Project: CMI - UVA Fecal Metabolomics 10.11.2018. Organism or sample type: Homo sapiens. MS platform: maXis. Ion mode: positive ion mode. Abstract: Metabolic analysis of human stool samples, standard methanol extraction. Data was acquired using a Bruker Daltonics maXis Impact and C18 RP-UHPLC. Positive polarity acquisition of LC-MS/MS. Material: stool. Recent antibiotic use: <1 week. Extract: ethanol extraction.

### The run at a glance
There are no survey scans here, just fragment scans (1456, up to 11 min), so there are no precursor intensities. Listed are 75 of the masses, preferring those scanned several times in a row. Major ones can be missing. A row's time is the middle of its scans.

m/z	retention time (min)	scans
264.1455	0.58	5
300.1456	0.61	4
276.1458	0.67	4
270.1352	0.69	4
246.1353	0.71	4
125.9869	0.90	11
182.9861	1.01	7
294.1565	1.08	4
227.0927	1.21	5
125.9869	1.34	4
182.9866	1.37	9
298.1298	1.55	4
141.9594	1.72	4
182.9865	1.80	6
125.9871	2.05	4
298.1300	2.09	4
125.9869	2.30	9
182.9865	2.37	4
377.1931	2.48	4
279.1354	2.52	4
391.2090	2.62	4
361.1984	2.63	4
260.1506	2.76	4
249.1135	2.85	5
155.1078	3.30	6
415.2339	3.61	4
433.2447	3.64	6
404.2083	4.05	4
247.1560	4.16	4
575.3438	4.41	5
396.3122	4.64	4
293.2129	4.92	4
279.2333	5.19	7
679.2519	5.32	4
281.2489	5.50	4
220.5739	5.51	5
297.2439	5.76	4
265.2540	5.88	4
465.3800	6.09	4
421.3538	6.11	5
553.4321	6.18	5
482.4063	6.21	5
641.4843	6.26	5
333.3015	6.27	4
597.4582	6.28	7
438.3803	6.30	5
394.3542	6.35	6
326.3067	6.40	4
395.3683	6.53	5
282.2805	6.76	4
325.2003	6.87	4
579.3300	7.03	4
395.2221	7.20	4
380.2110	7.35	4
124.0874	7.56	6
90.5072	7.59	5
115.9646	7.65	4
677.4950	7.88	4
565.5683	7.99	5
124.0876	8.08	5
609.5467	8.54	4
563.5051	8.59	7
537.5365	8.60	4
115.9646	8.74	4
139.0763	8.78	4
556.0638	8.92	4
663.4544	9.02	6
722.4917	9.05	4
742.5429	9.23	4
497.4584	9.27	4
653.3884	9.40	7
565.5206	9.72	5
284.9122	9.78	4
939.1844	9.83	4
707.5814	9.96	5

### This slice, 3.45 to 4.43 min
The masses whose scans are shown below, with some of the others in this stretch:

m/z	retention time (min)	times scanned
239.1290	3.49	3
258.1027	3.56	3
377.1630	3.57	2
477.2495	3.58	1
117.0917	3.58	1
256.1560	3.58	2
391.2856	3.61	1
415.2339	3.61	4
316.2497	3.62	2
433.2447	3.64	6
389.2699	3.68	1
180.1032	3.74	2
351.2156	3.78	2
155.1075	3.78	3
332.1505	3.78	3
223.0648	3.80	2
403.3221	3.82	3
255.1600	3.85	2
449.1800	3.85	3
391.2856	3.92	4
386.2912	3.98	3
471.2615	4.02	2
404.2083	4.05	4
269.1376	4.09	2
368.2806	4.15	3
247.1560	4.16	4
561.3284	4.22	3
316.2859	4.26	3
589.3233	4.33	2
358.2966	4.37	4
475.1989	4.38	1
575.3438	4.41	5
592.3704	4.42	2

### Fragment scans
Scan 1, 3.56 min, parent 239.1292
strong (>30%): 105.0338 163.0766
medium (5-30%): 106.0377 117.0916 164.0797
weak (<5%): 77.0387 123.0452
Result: Ion C13H19O4+, likely [M+H]+ of C13H18O4; structure open. (p = 1.00). Likely class: Benzene and substituted derivatives.
Peak formulas, by exact mass:
- 163.0766 C10H11O2+ loss of C3H8O2
- 117.0916 C6H13O2+
- 105.0338 C7H5O+

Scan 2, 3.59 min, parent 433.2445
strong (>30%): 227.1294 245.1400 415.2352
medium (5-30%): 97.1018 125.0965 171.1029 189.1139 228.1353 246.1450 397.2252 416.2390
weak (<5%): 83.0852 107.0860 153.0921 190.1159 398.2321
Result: Ion formula probably C21H37O9+.
Peak formulas, by exact mass:
- 415.2352 C21H35O8+ loss of H2O
- 397.2252 C21H33O7+ loss of 2 H2O
- 245.1400 C12H21O5+
- 227.1294 C12H19O4+
- 189.1139 C9H17O4+
- 171.1029 C9H15O3+
- 125.0965 C8H13O+
- 107.0860 C8H11+
- 97.1018 C7H13+
- 83.0852 C6H11+

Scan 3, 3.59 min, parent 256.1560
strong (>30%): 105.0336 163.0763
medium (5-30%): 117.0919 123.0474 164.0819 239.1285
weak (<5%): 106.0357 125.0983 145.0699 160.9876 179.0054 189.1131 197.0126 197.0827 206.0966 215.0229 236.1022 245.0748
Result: Ion C13H22NO4+, likely [M+NH4]+ of C13H18O4; structure open. (p = 0.98). Likely class: Benzene and substituted derivatives.
Peak formulas, by exact mass:
- 239.1285 C13H19O4+ loss of NH3
- 163.0763 C10H11O2+
- 117.0919 C6H13O2+
- 105.0336 C7H5O+
Possible structures for C13H18O4 [M+NH4]+ (probability):
- 28% 1-(2-hydroxypropoxy)propan-2-yl benzoate, CC(O)COCC(C)OC(=O)c1ccccc1
- 9% 1-(1-hydroxypropan-2-yloxy)propan-2-yl benzoate, CC(CO)OCC(C)OC(=O)c1ccccc1
- 7% 2-(2-hydroxypropoxy)propyl benzoate, CC(O)COC(C)COC(=O)c1ccccc1
- 3% 2-(1-hydroxypropan-2-yloxy)propyl benzoate, CC(CO)OC(C)COC(=O)c1ccccc1
- 53% something else

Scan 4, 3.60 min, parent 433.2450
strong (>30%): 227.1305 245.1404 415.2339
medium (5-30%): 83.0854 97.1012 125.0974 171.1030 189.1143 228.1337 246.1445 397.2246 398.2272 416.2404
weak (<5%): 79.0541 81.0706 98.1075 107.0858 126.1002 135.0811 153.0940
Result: Ion formula probably C21H37O9+.
Peak formulas, by exact mass:
- 415.2339 C21H35O8+ loss of H2O
- 397.2246 C21H33O7+ loss of 2 H2O
- 245.1404 C12H21O5+
- 171.1030 C9H15O3+
- 125.0974 C8H13O+
- 107.0858 C8H11+
- 97.1012 C7H13+
- 83.0854 C6H11+
- 81.0706 C6H9+

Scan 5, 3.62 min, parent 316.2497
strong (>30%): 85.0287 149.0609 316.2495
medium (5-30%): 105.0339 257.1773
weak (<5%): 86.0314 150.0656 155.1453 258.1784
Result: [M+H]+ of CAR 10:0, C17H33NO4 (rule-based lipid annotation).
Peak formulas, by exact mass:
- 316.2495 precursor
- 257.1773 C14H25O4+ loss of C3H9N
- 149.0609 C9H9O2+
- 105.0339 C7H5O+
- 85.0287 C4H5O2+

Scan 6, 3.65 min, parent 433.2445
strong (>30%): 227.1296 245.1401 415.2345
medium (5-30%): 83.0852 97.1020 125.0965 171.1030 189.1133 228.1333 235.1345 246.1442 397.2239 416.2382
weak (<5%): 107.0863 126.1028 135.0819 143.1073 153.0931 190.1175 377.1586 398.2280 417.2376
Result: Ion formula probably C21H37O9+.
Peak formulas, by exact mass:
- 415.2345 C21H35O8+ loss of H2O
- 397.2239 C21H33O7+ loss of 2 H2O
- 245.1401 C12H21O5+
- 235.1345 C14H19O3+
- 227.1296 C12H19O4+
- 189.1133 C9H17O4+
- 171.1030 C9H15O3+
- 125.0965 C8H13O+
- 107.0863 C8H11+
- 97.1020 C7H13+
- 83.0852 C6H11+

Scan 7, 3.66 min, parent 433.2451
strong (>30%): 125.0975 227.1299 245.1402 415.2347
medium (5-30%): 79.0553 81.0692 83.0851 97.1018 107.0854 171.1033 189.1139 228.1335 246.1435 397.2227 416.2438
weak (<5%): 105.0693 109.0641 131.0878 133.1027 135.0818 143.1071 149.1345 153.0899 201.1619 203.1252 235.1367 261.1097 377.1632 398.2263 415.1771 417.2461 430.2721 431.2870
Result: Ion formula probably C21H37O9+.
Peak formulas, by exact mass:
- 415.2347 C21H35O8+ loss of H2O
- 397.2227 C21H33O7+ loss of 2 H2O
- 245.1402 C12H21O5+
- 227.1299 C12H19O4+
- 189.1139 C9H17O4+
- 171.1033 C9H15O3+
- 125.0975 C8H13O+
- 107.0854 C8H11+
- 97.1018 C7H13+
- 83.0851 C6H11+
- 79.0553 C6H7+

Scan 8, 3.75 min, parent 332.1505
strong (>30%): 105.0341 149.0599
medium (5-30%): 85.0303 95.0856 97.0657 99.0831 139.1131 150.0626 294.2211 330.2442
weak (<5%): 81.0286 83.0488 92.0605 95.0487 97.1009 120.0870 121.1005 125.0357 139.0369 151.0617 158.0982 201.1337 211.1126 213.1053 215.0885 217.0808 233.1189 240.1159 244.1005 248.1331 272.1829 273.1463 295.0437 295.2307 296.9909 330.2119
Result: The ion is C18H22NO5+. (p = 0.93).
Peak formulas, by exact mass:
- 149.0599 C9H9O2+
- 139.1131 C9H15O+
- 105.0341 C7H5O+
- 97.1009 C7H13+
- 97.0657 C6H9O+
- 95.0856 C7H11+
- 83.0488 C5H7O+

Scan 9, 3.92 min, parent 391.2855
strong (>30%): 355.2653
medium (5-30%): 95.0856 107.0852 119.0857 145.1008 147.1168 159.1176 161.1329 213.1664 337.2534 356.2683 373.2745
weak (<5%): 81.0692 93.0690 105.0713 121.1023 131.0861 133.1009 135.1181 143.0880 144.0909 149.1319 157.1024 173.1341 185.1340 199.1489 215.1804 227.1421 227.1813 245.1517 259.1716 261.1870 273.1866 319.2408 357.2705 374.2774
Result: The ion is C24H39O4+. (p = 1.00). Likely class: Steroids and steroid derivatives.
Peak formulas, by exact mass:
- 373.2745 C24H37O3+ loss of H2O
- 355.2653 C24H35O2+ loss of 2 H2O
- 337.2534 C24H33O+ loss of 3 H2O
- 185.1340 C14H17+
- 161.1329 C12H17+
- 159.1176 C12H15+
- 147.1168 C11H15+
- 133.1009 C10H13+
- 121.1023 C9H13+
- 119.0857 C9H11+
- 107.0852 C8H11+
- 105.0713 C8H9+
- 95.0856 C7H11+

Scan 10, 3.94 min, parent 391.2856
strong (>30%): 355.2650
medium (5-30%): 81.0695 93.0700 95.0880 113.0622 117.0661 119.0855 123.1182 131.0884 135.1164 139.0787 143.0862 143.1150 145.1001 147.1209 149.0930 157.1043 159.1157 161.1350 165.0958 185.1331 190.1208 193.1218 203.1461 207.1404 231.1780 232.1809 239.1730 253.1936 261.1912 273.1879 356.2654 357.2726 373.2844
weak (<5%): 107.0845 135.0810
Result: The ion is C24H39O4+. (p = 1.00). Likely class: Steroids and steroid derivatives.
Peak formulas, by exact mass:
- 355.2650 C24H35O2+ loss of 2 H2O
- 273.1879 C18H25O2+
- 185.1331 C14H17+
- 143.0862 C11H11+
- 135.0810 C9H11O+
- 123.1182 C9H15+
- 119.0855 C9H11+
- 93.0700 C7H9+
- 81.0695 C6H9+
Possible structures for C24H38O4 [M+H]+ (probability):
- 7% 3a,7k-chenodeoxy-cholic-acid, CC(CCC(=O)O)C1CCC2C3C(=O)CC4CC(O)CCC4(C)C3CCC12C
- 4% 12alpha-hydroxy-3-oxo-5beta-cholan-24-oate, CC(CCC(=O)O)C1CCC2C3CCC4CC(=O)CCC4(C)C3CC(O)C12C
- 89% something else

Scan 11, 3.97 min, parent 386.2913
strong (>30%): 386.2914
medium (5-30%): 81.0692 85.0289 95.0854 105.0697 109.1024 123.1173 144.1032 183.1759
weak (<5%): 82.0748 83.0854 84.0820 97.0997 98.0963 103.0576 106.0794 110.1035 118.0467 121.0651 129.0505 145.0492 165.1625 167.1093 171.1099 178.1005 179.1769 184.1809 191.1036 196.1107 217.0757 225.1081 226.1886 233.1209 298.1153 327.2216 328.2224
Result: Lipid: CAR 14:1;O (C21H39NO5, [M+H]+). The places of the oxygens and of any double bond are not determined.
Peak formulas, by exact mass:
- 386.2914 precursor
- 183.1759 C12H23O+
- 144.1032 C7H14NO2+
- 123.1173 C9H15+
- 121.0651 C8H9O+
- 109.1024 C8H13+
- 105.0697 C8H9+
- 98.0963 C6H12N+
- 95.0854 C7H11+
- 85.0289 C4H5O2+
- 84.0820 C5H10N+
- 83.0854 C6H11+

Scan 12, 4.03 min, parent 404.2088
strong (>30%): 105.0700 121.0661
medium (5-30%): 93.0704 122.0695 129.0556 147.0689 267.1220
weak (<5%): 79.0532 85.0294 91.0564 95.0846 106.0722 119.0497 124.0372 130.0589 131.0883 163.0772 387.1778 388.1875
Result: Ion C22H30NO6+, likely [M+NH4]+ of C22H26O6; structure open. (p = 0.92).
Peak formulas, by exact mass:
- 129.0556 C6H9O3+
- 121.0661 C8H9O+
- 119.0497 C8H7O+
- 105.0700 C8H9+
- 93.0704 C7H9+
Possible structures for C22H26O6 [M+NH4]+ (probability):
- 47% Cc1ccc(C2OC3COC(c4ccc(C)cc4)OC3C(C(O)CO)O2)cc1
- 9% Cc1ccc(C2OCC(C(O)C(O)C3COC(c4ccc(C)cc4)O3)O2)cc1
- 4% Cc1ccccc1C1OC2COC(c3ccccc3C)OC2C(C(O)CO)O1
- 3% Cc1ccc(C2OCC(C3OC(c4ccc(C)cc4)OC3C(O)CO)O2)cc1
- 37% something else

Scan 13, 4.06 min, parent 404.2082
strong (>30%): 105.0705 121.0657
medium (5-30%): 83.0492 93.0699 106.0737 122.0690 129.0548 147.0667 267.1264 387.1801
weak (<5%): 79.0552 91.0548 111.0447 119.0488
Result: Ion C22H30NO6+, likely [M+NH4]+ of C22H26O6; structure open. (p = 0.94).
Peak formulas, by exact mass:
- 267.1264 C17H17NO2+•
- 147.0667 C6H11O4+
- 129.0548 C6H9O3+
- 121.0657 C8H9O+
- 105.0705 C8H9+
- 93.0699 C7H9+
- 91.0548 C7H7+
- 83.0492 C5H7O+
Possible structures for C22H26O6 [M+NH4]+ (probability):
- 47% Cc1ccc(C2OC3COC(c4ccc(C)cc4)OC3C(C(O)CO)O2)cc1
- 9% Cc1ccc(C2OCC(C(O)C(O)C3COC(c4ccc(C)cc4)O3)O2)cc1
- 4% Cc1ccccc1C1OC2COC(c3ccccc3C)OC2C(C(O)CO)O1
- 3% Cc1ccc(C2OCC(C3OC(c4ccc(C)cc4)OC3C(O)CO)O2)cc1
- 37% something else

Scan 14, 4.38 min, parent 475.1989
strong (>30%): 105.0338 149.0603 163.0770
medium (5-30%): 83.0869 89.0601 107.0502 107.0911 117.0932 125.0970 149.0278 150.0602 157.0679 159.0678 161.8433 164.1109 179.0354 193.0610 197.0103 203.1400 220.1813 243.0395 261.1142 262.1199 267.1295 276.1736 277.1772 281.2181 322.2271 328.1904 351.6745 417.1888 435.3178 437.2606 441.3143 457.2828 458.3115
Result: Ion formula probably C25H31O9+. (p = 0.67).
Peak formulas, by exact mass:
- 276.1736 C17H24O3+•
- 261.1142 C15H17O4+
- 179.0354 C9H7O4+
- 163.0770 C10H11O2+
- 149.0603 C9H9O2+
- 125.0970 C8H13O+
- 107.0502 C7H7O+
- 105.0338 C7H5O+
- 89.0601 C4H9O2+
- 83.0869 C6H11+

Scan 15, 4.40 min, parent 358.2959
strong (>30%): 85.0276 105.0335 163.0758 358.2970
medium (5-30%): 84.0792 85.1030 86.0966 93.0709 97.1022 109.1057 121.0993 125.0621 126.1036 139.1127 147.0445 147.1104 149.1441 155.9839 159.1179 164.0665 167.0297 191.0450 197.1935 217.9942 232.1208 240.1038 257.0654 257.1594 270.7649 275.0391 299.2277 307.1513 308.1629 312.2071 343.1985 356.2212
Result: The ion is C20H40NO4+. This scan alone may not settle the call.

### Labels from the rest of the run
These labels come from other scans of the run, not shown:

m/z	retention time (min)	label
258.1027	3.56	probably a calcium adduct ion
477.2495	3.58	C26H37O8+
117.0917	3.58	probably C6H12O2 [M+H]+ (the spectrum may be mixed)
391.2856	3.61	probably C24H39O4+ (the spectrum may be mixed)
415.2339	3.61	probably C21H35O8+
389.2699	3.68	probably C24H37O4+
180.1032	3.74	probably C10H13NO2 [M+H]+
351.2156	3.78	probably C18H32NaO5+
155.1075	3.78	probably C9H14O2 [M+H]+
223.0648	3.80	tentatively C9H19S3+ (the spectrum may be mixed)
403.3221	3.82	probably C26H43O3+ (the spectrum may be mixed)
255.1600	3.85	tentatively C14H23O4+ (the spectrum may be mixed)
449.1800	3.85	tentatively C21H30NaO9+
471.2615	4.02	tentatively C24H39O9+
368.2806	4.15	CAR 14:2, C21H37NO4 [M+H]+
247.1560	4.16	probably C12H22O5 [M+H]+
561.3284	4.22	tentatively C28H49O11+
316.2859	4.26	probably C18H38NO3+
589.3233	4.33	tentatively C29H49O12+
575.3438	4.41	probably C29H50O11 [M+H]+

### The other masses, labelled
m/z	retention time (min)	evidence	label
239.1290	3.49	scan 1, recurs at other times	probably C13H18O4 [M+H]+ (perhaps background, or a peak's tail)
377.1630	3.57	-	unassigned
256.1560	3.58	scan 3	probably C13H18O4 [M+NH4]+
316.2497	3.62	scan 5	CAR 10:0, C17H33NO4 [M+H]+
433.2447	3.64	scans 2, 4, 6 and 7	tentatively C21H37O9+
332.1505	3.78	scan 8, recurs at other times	C18H22NO5+ (perhaps background, or a peak's tail)
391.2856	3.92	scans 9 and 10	C24H39O4+
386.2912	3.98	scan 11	CAR 14:1;O, C21H39NO5 [M+H]+
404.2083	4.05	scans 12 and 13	probably C22H26O6 [M+NH4]+
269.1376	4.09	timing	probably [M+Na]+ of the molecule that gives 247.1560 (C12H22O5)
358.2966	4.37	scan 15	probably C20H40NO4+
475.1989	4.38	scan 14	tentatively C25H31O9+
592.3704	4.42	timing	probably [M+NH4]+ of the molecule that gives 575.3438 (C29H50O11)

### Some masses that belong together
- At 4.16 min, 2 masses probably come from one molecule, C12H22O5: 247.1560 [M+H]+ and 269.1376 [M+Na]+.
- At 4.41 min, 2 masses probably come from one molecule, C29H50O11: 575.3438 [M+H]+ and 592.3704 [M+NH4]+.